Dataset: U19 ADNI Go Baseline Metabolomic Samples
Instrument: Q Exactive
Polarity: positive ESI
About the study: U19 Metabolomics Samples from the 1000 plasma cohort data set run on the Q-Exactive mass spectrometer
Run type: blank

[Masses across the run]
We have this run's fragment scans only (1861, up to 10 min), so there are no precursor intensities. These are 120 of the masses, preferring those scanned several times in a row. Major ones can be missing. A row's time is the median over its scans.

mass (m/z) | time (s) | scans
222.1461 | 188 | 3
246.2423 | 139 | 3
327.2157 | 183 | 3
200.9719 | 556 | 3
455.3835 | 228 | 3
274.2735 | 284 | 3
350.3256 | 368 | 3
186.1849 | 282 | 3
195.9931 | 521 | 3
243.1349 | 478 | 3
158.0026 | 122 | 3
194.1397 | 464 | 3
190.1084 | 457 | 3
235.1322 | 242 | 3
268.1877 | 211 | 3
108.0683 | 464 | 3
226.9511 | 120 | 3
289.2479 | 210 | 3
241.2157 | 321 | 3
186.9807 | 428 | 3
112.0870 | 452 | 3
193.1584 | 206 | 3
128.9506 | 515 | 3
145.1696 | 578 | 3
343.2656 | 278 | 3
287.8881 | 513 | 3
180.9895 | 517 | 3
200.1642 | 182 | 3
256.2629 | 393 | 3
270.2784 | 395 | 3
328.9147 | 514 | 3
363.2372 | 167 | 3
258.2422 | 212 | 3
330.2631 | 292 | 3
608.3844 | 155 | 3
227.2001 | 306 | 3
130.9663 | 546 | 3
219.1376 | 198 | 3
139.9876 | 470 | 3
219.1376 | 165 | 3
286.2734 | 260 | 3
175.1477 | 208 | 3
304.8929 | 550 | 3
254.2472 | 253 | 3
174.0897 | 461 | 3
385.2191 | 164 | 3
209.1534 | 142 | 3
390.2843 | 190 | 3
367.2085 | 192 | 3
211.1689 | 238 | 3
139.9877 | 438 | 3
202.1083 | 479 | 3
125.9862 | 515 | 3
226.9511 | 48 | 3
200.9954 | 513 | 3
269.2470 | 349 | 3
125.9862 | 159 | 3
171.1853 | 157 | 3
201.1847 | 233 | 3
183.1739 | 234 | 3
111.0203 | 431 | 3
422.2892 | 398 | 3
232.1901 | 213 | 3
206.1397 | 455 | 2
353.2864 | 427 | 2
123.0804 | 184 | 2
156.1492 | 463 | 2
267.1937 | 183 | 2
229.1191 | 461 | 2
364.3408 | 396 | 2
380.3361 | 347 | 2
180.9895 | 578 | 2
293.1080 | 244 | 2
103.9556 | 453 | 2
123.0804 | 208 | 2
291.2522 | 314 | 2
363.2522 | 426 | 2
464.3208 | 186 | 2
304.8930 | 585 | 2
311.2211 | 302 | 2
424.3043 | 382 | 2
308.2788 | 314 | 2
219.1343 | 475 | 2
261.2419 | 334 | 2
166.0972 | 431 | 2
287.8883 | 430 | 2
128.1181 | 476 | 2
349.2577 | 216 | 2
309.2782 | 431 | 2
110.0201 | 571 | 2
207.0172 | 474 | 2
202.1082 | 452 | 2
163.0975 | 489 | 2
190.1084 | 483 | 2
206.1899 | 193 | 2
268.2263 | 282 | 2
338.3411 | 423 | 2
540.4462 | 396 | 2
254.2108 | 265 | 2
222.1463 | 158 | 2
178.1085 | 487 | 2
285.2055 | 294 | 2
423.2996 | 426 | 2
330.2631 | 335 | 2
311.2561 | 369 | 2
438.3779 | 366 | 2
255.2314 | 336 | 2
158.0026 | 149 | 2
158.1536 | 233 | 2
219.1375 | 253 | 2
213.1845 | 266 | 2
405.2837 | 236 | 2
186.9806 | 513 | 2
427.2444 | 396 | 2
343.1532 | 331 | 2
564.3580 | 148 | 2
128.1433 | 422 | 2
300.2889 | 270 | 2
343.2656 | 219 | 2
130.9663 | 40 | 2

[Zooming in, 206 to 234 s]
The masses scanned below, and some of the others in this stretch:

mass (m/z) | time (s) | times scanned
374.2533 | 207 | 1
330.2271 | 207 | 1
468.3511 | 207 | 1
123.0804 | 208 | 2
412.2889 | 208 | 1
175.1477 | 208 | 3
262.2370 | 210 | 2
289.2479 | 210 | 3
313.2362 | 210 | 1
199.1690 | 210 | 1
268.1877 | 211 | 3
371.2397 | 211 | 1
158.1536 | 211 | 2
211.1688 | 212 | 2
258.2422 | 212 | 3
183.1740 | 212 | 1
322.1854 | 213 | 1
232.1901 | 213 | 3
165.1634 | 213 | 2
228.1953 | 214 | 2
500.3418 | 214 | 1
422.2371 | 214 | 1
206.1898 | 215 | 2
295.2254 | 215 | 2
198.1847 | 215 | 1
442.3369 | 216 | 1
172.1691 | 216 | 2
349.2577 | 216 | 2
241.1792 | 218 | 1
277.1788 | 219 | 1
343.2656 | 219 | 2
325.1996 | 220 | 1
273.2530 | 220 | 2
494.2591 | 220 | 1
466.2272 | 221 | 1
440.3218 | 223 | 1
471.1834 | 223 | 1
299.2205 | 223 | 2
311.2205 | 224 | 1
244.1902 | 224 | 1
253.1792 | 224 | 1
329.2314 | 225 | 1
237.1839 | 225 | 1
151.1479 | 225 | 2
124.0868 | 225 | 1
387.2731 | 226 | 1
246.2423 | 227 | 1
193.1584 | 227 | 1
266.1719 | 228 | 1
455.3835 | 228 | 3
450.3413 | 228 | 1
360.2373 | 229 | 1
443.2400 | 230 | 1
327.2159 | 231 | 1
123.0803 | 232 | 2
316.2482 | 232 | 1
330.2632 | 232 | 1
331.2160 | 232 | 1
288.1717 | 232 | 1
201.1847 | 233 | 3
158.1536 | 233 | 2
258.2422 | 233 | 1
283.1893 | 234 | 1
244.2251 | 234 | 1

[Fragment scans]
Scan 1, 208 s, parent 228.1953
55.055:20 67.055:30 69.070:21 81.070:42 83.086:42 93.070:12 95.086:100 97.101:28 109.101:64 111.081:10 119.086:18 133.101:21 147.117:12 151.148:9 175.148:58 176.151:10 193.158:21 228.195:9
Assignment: Composition C13H26NO2+; not identified further. Likely class: Fatty Acyls.
Peak formulas, by exact mass: m/z 55.055 C4H7+; m/z 67.055 C5H7+; m/z 69.070 C5H9+; m/z 81.070 C6H9+; m/z 83.086 C6H11+; m/z 93.070 C7H9+; m/z 95.086 C7H11+; m/z 97.101 C7H13+; m/z 109.101 C8H13+; m/z 111.081 C7H11O+; m/z 119.086 C9H11+; m/z 133.101 C10H13+; m/z 147.117 C11H15+; m/z 151.148 C11H19+ (C2H7NO2 lost); m/z 175.148 C13H19+ (2 H2O + NH3 lost); m/z 193.158 C13H21O+ (H2O + NH3 lost); m/z 228.195 C13H26NO2+ (precursor)

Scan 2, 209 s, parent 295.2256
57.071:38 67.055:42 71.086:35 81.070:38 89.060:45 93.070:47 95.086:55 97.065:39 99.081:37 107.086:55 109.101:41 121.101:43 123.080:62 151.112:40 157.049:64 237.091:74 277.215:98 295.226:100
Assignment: Ion C18H31O3+, likely [M+H]+ of C18H30O3; structure open.
Peak formulas, by exact mass: m/z 57.071 C4H9+; m/z 67.055 C5H7+; m/z 71.086 C5H11+; m/z 81.070 C6H9+; m/z 93.070 C7H9+; m/z 95.086 C7H11+; m/z 97.065 C6H9O+; m/z 99.081 C6H11O+; m/z 107.086 C8H11+; m/z 109.101 C8H13+; m/z 123.080 C8H11O+; m/z 151.112 C10H15O+; m/z 277.215 C18H29O2+ (H2O lost); m/z 295.226 C18H31O3+ (precursor)

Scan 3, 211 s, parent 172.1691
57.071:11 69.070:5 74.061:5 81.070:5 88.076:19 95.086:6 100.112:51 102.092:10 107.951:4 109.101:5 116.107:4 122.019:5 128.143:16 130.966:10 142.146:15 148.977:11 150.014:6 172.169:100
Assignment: Ion C10H22NO+, likely [M+H]+ of C10H21NO; structure open.
Peak formulas, by exact mass: m/z 57.071 C4H9+; m/z 69.070 C5H9+; m/z 74.061 C3H8NO+ (C7H14 lost); m/z 81.070 C6H9+; m/z 88.076 C4H10NO+ (C6H12 lost); m/z 95.086 C7H11+; m/z 100.112 C6H14N+ (C4H8O lost); m/z 102.092 C5H12NO+ (C5H10 lost); m/z 109.101 C8H13+; m/z 116.107 C6H14NO+ (C4H8 lost); m/z 128.143 C8H18N+ (C2H4O lost); m/z 172.169 C10H22NO+ (precursor)
Structure candidates for C10H21NO [M+H]+, most likely first: N,N-Dimethyloctanamide, CCCCCCCC(=O)N(C)C, p=0.08; N-pentylpentanamide, CCCCCNC(=O)CCCC, p=0.05; Decanamide, CCCCCCCCCC(N)=O, p=0.05; not listed, p=0.82

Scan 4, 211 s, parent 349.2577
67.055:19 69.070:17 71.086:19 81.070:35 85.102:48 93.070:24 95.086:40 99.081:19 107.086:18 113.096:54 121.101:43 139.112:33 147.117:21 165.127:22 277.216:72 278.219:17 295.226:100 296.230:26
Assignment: Ion C18H37O6+, likely [M+H]+ of C18H36O6; structure open.
Peak formulas, by exact mass: m/z 67.055 C5H7+; m/z 69.070 C5H9+; m/z 71.086 C5H11+; m/z 81.070 C6H9+; m/z 85.102 C6H13+; m/z 93.070 C7H9+; m/z 95.086 C7H11+; m/z 99.081 C6H11O+; m/z 107.086 C8H11+; m/z 113.096 C7H13O+; m/z 139.112 C9H15O+; m/z 147.117 C11H15+; m/z 165.127 C11H17O+; m/z 277.216 C18H29O2+; m/z 295.226 C18H31O3+ (3 H2O lost)
Structure candidates for C18H36O6 [M+H]+, most likely first: 9,10,12,13-Tetrahydroxyoctadecanoic acid, CCCCCC(O)C(O)CC(O)C(O)CCCCCCCC(=O)O, p=0.34; Tetrasclerol E, CCCC(O)C(O)CCC(O)C(O)CCCCCCCCC(=O)O, p=0.06; not listed, p=0.60

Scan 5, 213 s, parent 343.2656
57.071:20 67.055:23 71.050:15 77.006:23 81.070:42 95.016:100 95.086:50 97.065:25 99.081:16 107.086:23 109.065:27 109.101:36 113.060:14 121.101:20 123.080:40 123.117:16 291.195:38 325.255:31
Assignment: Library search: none. Ranked ion formulas (unconfirmed): C20H39O2S+ 0.78. If C20H39O2S+: assigned product ions: 123.080 C8H11O+, 113.060 C6H9O2+, 109.101 C8H13+, 109.065 C7H9O+, 107.086 C8H11+, 99.081 C6H11O+, 97.065 C6H9O+, 95.086 C7H11+, 95.016 C2H7O2S+, 81.070 C6H9+, 77.006 C2H5OS+, 71.050 C4H7O+, 67.055 C5H7+, 57.071 C4H9+. Losses from the precursor: H2O to 325.255.

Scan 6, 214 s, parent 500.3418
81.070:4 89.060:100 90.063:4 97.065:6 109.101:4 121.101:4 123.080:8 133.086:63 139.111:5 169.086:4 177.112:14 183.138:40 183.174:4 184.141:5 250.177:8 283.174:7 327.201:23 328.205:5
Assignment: Ion C23H50NO10+, likely [M+NH4]+ of C23H46O10; structure open.
Peak formulas, by exact mass: m/z 89.060 C4H9O2+; m/z 97.065 C6H9O+; m/z 109.101 C8H13+; m/z 123.080 C8H11O+; m/z 133.086 C6H13O3+; m/z 139.111 C9H15O+; m/z 177.112 C8H17O4+; m/z 183.138 C11H19O2+; m/z 327.201 C14H31O8+

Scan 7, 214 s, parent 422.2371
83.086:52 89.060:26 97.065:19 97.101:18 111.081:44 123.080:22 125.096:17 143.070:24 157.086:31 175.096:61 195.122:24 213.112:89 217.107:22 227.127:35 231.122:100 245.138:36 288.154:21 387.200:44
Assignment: Tentative composition C19H36NO9+.
Peak formulas, by exact mass: m/z 83.086 C6H11+; m/z 89.060 C4H9O2+; m/z 97.065 C6H9O+; m/z 97.101 C7H13+; m/z 111.081 C7H11O+; m/z 123.080 C8H11O+; m/z 125.096 C8H13O+; m/z 143.070 C7H11O3+; m/z 157.086 C8H13O3+; m/z 175.096 C8H15O4+; m/z 195.122 C8H19O5+; m/z 213.112 C11H17O4+; m/z 217.107 C10H17O5+; m/z 227.127 C12H19O4+; m/z 231.122 C11H19O5+; m/z 245.138 C12H21O5+

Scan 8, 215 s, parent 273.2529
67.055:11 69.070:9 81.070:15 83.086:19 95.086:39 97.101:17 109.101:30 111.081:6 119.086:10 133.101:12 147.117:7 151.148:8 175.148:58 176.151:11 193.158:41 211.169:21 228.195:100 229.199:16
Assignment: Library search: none. Ranked ion formulas (unconfirmed): C15H33N2O2+ 0.36. Losses from the precursor: C2H7N to 228.195. Fragments with one fitting formula: 97.101 C7H13+, 83.086 C6H11+.

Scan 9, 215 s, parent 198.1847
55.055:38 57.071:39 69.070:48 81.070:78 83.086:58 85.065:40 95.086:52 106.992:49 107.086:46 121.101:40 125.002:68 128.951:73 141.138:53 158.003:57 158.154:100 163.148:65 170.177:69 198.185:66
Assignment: Composition C12H24NO+; not identified further.
Peak formulas, by exact mass: m/z 55.055 C4H7+; m/z 57.071 C4H9+; m/z 69.070 C5H9+; m/z 81.070 C6H9+; m/z 83.086 C6H11+; m/z 85.065 C5H9O+; m/z 95.086 C7H11+; m/z 107.086 C8H11+; m/z 158.154 C9H20NO+ (C3H4 lost); m/z 163.148 C12H19+ (H2O + NH3 lost); m/z 198.185 C12H24NO+ (precursor)

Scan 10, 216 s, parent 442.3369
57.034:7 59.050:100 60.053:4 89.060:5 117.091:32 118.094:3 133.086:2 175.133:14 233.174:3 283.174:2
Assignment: Likely PPG (7), CC(O)COC(C)COC(C)COC(C)COC(C)COC(C)COC(C)CO (C21H44O8, [M+NH4]+).
Peak formulas, by exact mass: m/z 57.034 C3H5O+; m/z 59.050 C3H7O+; m/z 89.060 C4H9O2+ from *COC(C)CO; m/z 117.091 C6H13O2+; m/z 175.133 C9H19O3+
Structure candidates for C21H44O8 [M+NH4]+, most likely first: PPG (7), CC(O)COC(C)COC(C)COC(C)COC(C)COC(C)COC(C)CO, p=0.85; CC(O)COCC(C)OCC(C)OCC(C)OCC(C)OCC(C)OCC(C)O, p=0.03; not listed, p=0.12

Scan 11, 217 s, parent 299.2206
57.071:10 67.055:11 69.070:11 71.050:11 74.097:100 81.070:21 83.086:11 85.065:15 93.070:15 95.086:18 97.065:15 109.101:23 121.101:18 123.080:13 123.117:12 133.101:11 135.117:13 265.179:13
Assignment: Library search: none. No confident formula. Fragments with one fitting formula: 123.080 C8H11O+, 109.101 C8H13+, 97.065 C6H9O+, 95.086 C7H11+, 93.070 C7H9+, 85.065 C5H9O+, 83.086 C6H11+, 81.070 C6H9+, 74.097 C4H12N+, 71.050 C4H7O+.

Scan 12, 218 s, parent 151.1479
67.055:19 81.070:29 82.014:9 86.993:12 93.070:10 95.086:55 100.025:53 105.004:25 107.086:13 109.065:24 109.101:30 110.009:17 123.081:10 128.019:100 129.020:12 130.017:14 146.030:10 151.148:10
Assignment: Composition C11H19+; not identified further. Some main peaks are unassigned, so the spectrum may be mixed.

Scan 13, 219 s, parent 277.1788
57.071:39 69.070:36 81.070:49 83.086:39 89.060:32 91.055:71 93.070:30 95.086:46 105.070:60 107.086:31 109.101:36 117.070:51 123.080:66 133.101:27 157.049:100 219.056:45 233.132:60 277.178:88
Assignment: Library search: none. No confident formula. Fragments with one fitting formula: 133.101 C10H13+, 123.080 C8H11O+, 117.070 C9H9+, 109.101 C8H13+, 107.086 C8H11+, 105.070 C8H9+, 95.086 C7H11+, 93.070 C7H9+, 91.055 C7H7+, 89.060 C4H9O2+, 83.086 C6H11+, 81.070 C6H9+.

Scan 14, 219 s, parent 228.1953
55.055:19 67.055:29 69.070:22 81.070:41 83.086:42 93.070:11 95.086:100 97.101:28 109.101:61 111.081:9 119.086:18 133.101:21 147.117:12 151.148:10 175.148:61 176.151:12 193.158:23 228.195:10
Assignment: Composition C13H26NO2+; not identified further.
Peak formulas, by exact mass: m/z 55.055 C4H7+; m/z 67.055 C5H7+; m/z 69.070 C5H9+; m/z 81.070 C6H9+; m/z 83.086 C6H11+; m/z 93.070 C7H9+; m/z 95.086 C7H11+; m/z 97.101 C7H13+; m/z 109.101 C8H13+; m/z 111.081 C7H11O+; m/z 119.086 C9H11+; m/z 133.101 C10H13+; m/z 147.117 C11H15+; m/z 151.148 C11H19+ (C2H7NO2 lost); m/z 175.148 C13H19+ (2 H2O + NH3 lost); m/z 193.158 C13H21O+ (H2O + NH3 lost); m/z 228.195 C13H26NO2+ (precursor)

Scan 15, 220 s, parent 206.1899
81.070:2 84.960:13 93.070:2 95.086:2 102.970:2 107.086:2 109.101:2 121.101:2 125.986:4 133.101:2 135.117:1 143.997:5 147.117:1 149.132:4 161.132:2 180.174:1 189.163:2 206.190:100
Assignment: Tentative composition C14H24N+. This ion alone may not settle the call.
Peak formulas, by exact mass: m/z 81.070 C6H9+; m/z 93.070 C7H9+; m/z 95.086 C7H11+; m/z 107.086 C8H11+ (C6H13N lost); m/z 109.101 C8H13+ (C6H11N lost); m/z 133.101 C10H13+ (C4H11N lost); m/z 147.117 C11H15+ (C3H9N lost); m/z 149.132 C11H17+ (C3H7N lost); m/z 161.132 C12H17+ (C2H7N lost); m/z 180.174 C12H22N+ (C2H2 lost); m/z 189.163 C14H21+ (NH3 lost); m/z 206.190 C14H24N+ (precursor)

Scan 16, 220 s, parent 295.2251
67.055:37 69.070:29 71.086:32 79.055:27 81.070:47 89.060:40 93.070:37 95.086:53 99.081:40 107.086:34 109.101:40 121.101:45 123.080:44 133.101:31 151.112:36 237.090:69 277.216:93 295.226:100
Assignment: Composition C18H31O3+; not identified further.
Peak formulas, by exact mass: m/z 67.055 C5H7+; m/z 69.070 C5H9+; m/z 71.086 C5H11+; m/z 79.055 C6H7+; m/z 81.070 C6H9+; m/z 93.070 C7H9+; m/z 95.086 C7H11+; m/z 99.081 C6H11O+; m/z 107.086 C8H11+; m/z 109.101 C8H13+; m/z 123.080 C8H11O+; m/z 133.101 C10H13+; m/z 151.112 C10H15O+; m/z 277.216 C18H29O2+ (H2O lost); m/z 295.226 C18H31O3+ (precursor)

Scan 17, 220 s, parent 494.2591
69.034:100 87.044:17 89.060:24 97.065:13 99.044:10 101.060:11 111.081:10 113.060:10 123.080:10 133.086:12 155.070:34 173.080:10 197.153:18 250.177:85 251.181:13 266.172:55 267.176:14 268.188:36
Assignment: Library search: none. No confident formula. Fragments with one fitting formula: 133.086 C6H13O3+, 123.080 C8H11O+, 113.060 C6H9O2+, 111.081 C7H11O+, 101.060 C5H9O2+, 99.044 C5H7O2+, 97.065 C6H9O+, 89.060 C4H9O2+, 87.044 C4H7O2+.

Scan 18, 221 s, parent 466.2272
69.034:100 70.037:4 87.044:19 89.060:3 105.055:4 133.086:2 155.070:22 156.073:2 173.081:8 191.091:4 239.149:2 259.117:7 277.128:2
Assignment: [M+NH4]+ of C20H32O11; best candidate, uncertain: CC(O)CC(=O)OC(C)CC(=O)OC(C)CC(=O)OC(C)CC(=O)OC(C)CC(=O)O. Likely class: Carboxylic acids and derivatives.
Peak formulas, by exact mass: m/z 69.034 C4H5O+; m/z 87.044 C4H7O2+; m/z 155.070 C8H11O3+; m/z 173.081 C8H13O4+; m/z 191.091 C8H15O5+; m/z 259.117 C12H19O6+
Structure candidates for C20H32O11 [M+NH4]+, most likely first: CC(O)CC(=O)OC(C)CC(=O)OC(C)CC(=O)OC(C)CC(=O)OC(C)CC(=O)O, p=0.68; not listed, p=0.32

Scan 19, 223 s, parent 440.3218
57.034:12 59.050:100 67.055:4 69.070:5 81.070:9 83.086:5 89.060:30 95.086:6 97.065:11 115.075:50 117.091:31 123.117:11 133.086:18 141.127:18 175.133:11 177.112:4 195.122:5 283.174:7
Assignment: Ion C21H46NO8+, likely [M+NH4]+ of C21H42O8; structure open.
Peak formulas, by exact mass: m/z 57.034 C3H5O+; m/z 59.050 C3H7O+; m/z 69.070 C5H9+; m/z 81.070 C6H9+; m/z 83.086 C6H11+; m/z 89.060 C4H9O2+; m/z 95.086 C7H11+; m/z 97.065 C6H9O+; m/z 115.075 C6H11O2+; m/z 117.091 C6H13O2+; m/z 133.086 C6H13O3+; m/z 141.127 C9H17O+; m/z 175.133 C9H19O3+; m/z 177.112 C8H17O4+; m/z 195.122 C8H19O5+
Structure candidates for C21H42O8 [M+NH4]+, most likely first: CC(O)COC(C)COC(C)COC(C)COC(C)COC(C)COCC1CO1 (in silico), p=0.10; CC(=O)COC(C)COC(C)COC(C)COC(C)COC(C)COC(C)CO (in silico), p=0.03; not listed, p=0.87

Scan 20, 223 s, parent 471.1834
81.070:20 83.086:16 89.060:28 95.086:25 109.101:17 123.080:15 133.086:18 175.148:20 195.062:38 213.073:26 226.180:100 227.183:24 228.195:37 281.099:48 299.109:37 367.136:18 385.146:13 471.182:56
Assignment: Comes out with scan 18, and together they fit one molecule, C20H32O11, as [M+NH4]+ there and [M+Na]+ here. That would make the ion C20H32NaO11+.
Peak formulas, by exact mass: m/z 81.070 C6H9+; m/z 83.086 C6H11+; m/z 89.060 C4H9O2+; m/z 95.086 C7H11+; m/z 109.101 C8H13+; m/z 123.080 C8H11O+; m/z 133.086 C6H13O3+; m/z 175.148 C13H19+; m/z 195.062 C8H12NaO4+; m/z 213.073 C8H14NaO5+; m/z 281.099 C12H18NaO6+; m/z 367.136 C16H24NaO8+; m/z 385.146 C16H26NaO9+ (C4H6O2 lost); m/z 471.182 C20H32NaO11+ (precursor)

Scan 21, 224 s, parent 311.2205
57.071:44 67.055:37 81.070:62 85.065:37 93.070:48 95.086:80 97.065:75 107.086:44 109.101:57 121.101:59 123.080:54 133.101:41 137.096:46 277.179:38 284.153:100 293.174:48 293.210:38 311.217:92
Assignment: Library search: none. No confident formula. Fragments with one fitting formula: 137.096 C9H13O+, 133.101 C10H13+, 123.080 C8H11O+, 109.101 C8H13+, 107.086 C8H11+, 97.065 C6H9O+, 95.086 C7H11+, 93.070 C7H9+, 85.065 C5H9O+, 81.070 C6H9+.

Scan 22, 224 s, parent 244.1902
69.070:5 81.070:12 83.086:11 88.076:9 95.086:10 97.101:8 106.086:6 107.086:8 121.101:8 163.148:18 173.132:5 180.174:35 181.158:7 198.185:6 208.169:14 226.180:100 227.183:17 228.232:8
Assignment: Ion C13H26NO3+, likely [M+H]+ of C13H25NO3; structure open.
Peak formulas, by exact mass: m/z 69.070 C5H9+; m/z 81.070 C6H9+; m/z 83.086 C6H11+; m/z 88.076 C4H10NO+; m/z 95.086 C7H11+; m/z 97.101 C7H13+; m/z 106.086 C4H12NO2+; m/z 107.086 C8H11+; m/z 163.148 C12H19+; m/z 173.132 C13H17+; m/z 180.174 C12H22N+ (CH2O2 + H2O lost); m/z 181.158 C12H21O+ (CH5NO2 lost); m/z 198.185 C12H24NO+ (CH2O2 lost); m/z 208.169 C13H22NO+ (2 H2O lost); m/z 226.180 C13H24NO2+ (H2O lost)
Structure candidates for C13H25NO3 [M+H]+, most likely first: 13-amino-13-oxotridecanoic acid, NC(=O)CCCCCCCCCCCC(=O)O (in silico), p=0.21; not listed, p=0.79

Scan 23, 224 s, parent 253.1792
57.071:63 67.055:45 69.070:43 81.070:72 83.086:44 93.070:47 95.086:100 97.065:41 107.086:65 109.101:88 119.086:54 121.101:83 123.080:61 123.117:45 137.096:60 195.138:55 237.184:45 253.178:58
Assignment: Level 3: related to the [M+H]+ ion of b-Caryophyllene oxide, C=C1CCC2OC2(C)CCC2C1CC2(C)C, with +O2 (+31.9898 Da). Formula C15H24O3, [M+H]+. Most simply two more oxygens, position undetermined. The scaffold is a hypothesis.
Peak formulas, by exact mass: m/z 57.071 C4H9+; m/z 67.055 C5H7+; m/z 69.070 C5H9+; m/z 81.070 C6H9+; m/z 83.086 C6H11+; m/z 93.070 C7H9+; m/z 95.086 C7H11+; m/z 97.065 C6H9O+; m/z 107.086 C8H11+; m/z 109.101 C8H13+; m/z 119.086 C9H11+; m/z 123.080 C8H11O+; m/z 137.096 C9H13O+; m/z 195.138 C12H19O2+ (C3H6O lost); m/z 253.178 C15H25O3+ (precursor)

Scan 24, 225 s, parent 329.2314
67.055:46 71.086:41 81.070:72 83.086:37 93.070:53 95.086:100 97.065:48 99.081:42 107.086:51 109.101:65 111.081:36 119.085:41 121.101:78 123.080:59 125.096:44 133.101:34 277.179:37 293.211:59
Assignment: Ion C18H33O5+, likely [M+H]+ of C18H32O5; structure open.
Peak formulas, by exact mass: m/z 67.055 C5H7+; m/z 71.086 C5H11+; m/z 81.070 C6H9+; m/z 83.086 C6H11+; m/z 93.070 C7H9+; m/z 95.086 C7H11+; m/z 97.065 C6H9O+; m/z 99.081 C6H11O+; m/z 107.086 C8H11+; m/z 109.101 C8H13+; m/z 111.081 C7H11O+; m/z 119.085 C9H11+; m/z 123.080 C8H11O+; m/z 125.096 C8H13O+; m/z 133.101 C10H13+; m/z 293.211 C18H29O3+ (2 H2O lost)

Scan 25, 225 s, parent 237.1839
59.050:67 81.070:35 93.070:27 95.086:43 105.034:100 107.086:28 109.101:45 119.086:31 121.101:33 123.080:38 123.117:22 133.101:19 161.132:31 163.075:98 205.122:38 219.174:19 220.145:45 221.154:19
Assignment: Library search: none. No confident formula. Losses from the precursor: H2O to 219.174. Fragments with one fitting formula: 161.132 C12H17+, 133.101 C10H13+, 123.080 C8H11O+, 119.086 C9H11+, 109.101 C8H13+, 107.086 C8H11+, 95.086 C7H11+, 93.070 C7H9+, 81.070 C6H9+.

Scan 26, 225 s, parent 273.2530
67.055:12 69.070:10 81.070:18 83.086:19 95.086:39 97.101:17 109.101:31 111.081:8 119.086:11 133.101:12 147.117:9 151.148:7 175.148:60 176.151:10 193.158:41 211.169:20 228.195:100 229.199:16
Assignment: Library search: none. Ranked ion formulas (unconfirmed): C15H33N2O2+ 0.28. Losses from the precursor: C2H7N to 228.195. Fragments with one fitting formula: 97.101 C7H13+, 83.086 C6H11+.

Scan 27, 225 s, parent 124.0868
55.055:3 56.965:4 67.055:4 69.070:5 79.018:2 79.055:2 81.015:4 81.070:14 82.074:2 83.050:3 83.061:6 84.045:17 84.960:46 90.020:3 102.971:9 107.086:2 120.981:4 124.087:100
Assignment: Tentative composition C6H10N3+.

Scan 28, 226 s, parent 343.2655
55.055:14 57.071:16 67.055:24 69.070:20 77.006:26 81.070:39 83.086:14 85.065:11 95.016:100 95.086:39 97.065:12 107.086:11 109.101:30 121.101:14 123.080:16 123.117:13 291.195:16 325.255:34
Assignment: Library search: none. Ranked ion formulas (unconfirmed): C20H39O2S+ 0.61. If C20H39O2S+: fragment formulas: 123.080 C8H11O+, 109.101 C8H13+, 107.086 C8H11+, 97.065 C6H9O+, 95.086 C7H11+, 95.016 C2H7O2S+, 85.065 C5H9O+, 83.086 C6H11+, 81.070 C6H9+, 77.006 C2H5OS+, 69.070 C5H9+, 67.055 C5H7+, 57.071 C4H9+, 55.055 C4H7+. Losses from the precursor: H2O to 325.255.

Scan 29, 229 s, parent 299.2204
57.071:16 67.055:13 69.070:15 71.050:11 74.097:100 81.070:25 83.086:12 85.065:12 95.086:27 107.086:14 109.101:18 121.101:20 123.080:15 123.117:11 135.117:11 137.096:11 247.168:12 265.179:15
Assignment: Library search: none. No confident formula. Fragments with one fitting formula: 137.096 C9H13O+, 123.080 C8H11O+, 109.101 C8H13+, 107.086 C8H11+, 95.086 C7H11+, 85.065 C5H9O+, 83.086 C6H11+, 81.070 C6H9+, 74.097 C4H12N+, 71.050 C4H7O+, 67.055 C5H7+.

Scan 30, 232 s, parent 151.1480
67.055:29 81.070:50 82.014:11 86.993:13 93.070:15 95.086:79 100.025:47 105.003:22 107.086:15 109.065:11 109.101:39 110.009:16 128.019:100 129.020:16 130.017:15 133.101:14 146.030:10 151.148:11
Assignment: Composition C11H19+; not identified further.

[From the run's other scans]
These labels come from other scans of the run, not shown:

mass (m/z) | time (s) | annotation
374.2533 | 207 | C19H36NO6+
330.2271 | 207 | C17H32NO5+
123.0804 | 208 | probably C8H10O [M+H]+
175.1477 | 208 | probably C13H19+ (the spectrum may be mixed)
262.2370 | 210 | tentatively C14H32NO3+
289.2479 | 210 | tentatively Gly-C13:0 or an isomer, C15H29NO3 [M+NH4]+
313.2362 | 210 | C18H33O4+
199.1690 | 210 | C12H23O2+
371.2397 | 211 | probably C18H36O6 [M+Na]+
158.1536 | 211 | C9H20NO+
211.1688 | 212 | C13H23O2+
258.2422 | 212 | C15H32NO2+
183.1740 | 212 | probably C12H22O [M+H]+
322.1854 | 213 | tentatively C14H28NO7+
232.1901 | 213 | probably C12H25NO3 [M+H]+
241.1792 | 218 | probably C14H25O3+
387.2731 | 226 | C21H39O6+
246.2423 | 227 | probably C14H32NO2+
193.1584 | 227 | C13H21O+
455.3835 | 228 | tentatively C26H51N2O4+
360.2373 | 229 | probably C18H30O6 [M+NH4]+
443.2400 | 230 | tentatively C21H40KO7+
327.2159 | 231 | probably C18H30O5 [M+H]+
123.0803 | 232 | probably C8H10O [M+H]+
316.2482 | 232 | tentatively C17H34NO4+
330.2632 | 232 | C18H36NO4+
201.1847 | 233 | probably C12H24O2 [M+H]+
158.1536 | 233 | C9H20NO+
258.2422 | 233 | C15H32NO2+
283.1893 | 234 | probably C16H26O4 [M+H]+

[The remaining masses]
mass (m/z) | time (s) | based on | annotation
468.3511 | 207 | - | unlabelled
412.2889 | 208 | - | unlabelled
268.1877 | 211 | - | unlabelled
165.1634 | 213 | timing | probably [M+H-H2O]+ of the molecule that gives 183.1740 (C12H22O)
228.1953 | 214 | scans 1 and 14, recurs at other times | C13H26NO2+ (perhaps background, or a peak's tail)
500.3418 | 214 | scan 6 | probably C23H46O10 [M+NH4]+
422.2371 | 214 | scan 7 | tentatively C19H36NO9+
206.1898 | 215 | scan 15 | tentatively C14H24N+
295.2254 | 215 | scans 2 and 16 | probably C18H30O3 [M+H]+
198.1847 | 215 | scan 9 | C12H24NO+
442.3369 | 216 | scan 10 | likely PPG (7), C21H44O8 [M+NH4]+, usually a lab contaminant
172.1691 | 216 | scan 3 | probably C10H21NO [M+H]+
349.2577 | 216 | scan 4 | probably C18H36O6 [M+H]+
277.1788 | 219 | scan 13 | unlabelled
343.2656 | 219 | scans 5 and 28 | unlabelled
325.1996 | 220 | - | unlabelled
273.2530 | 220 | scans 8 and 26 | unlabelled
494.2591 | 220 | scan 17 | unlabelled
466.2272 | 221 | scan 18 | tentatively CC(O)CC(=O)OC(C)CC(=O)OC(C)CC(=O)OC(C)CC(=O)OC(C)CC(=O)O, C20H32O11 [M+NH4]+
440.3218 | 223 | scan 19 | probably C21H42O8 [M+NH4]+
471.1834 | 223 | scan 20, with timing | probably [M+Na]+ of the molecule that gives 466.2272 (C20H32O11)
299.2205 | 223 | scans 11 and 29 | unlabelled
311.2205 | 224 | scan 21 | unlabelled
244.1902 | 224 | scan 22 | probably C13H25NO3 [M+H]+
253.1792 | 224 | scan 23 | probably C15H24O3 [M+H]+
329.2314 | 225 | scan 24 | probably C18H32O5 [M+H]+
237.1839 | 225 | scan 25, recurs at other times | unlabelled (perhaps background, or a peak's tail)
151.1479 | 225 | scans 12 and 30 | probably C11H19+ (the spectrum may be mixed)
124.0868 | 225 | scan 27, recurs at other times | tentatively C6H10N3+ (perhaps background, or a peak's tail)
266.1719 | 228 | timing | probably [M+Na]+ of the molecule that gives 244.1902 (C13H25NO3)
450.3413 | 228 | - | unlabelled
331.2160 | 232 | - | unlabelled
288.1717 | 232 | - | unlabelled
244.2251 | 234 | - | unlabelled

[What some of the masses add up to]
- At 212 s, 2 masses probably come from one molecule, C12H22O: 183.1740 [M+H]+ and 165.1634 [M+H-H2O]+.
- At 221 s, 2 masses probably come from one molecule, tentatively CC(O)CC(=O)OC(C)CC(=O)OC(C)CC(=O)OC(C)CC(=O)OC(C)CC(=O)O (C20H32O11): 466.2272 [M+NH4]+ and 471.1834 [M+Na]+.
- At 224 s, 2 masses probably come from one molecule, C13H25NO3: 244.1902 [M+H]+ and 266.1719 [M+Na]+.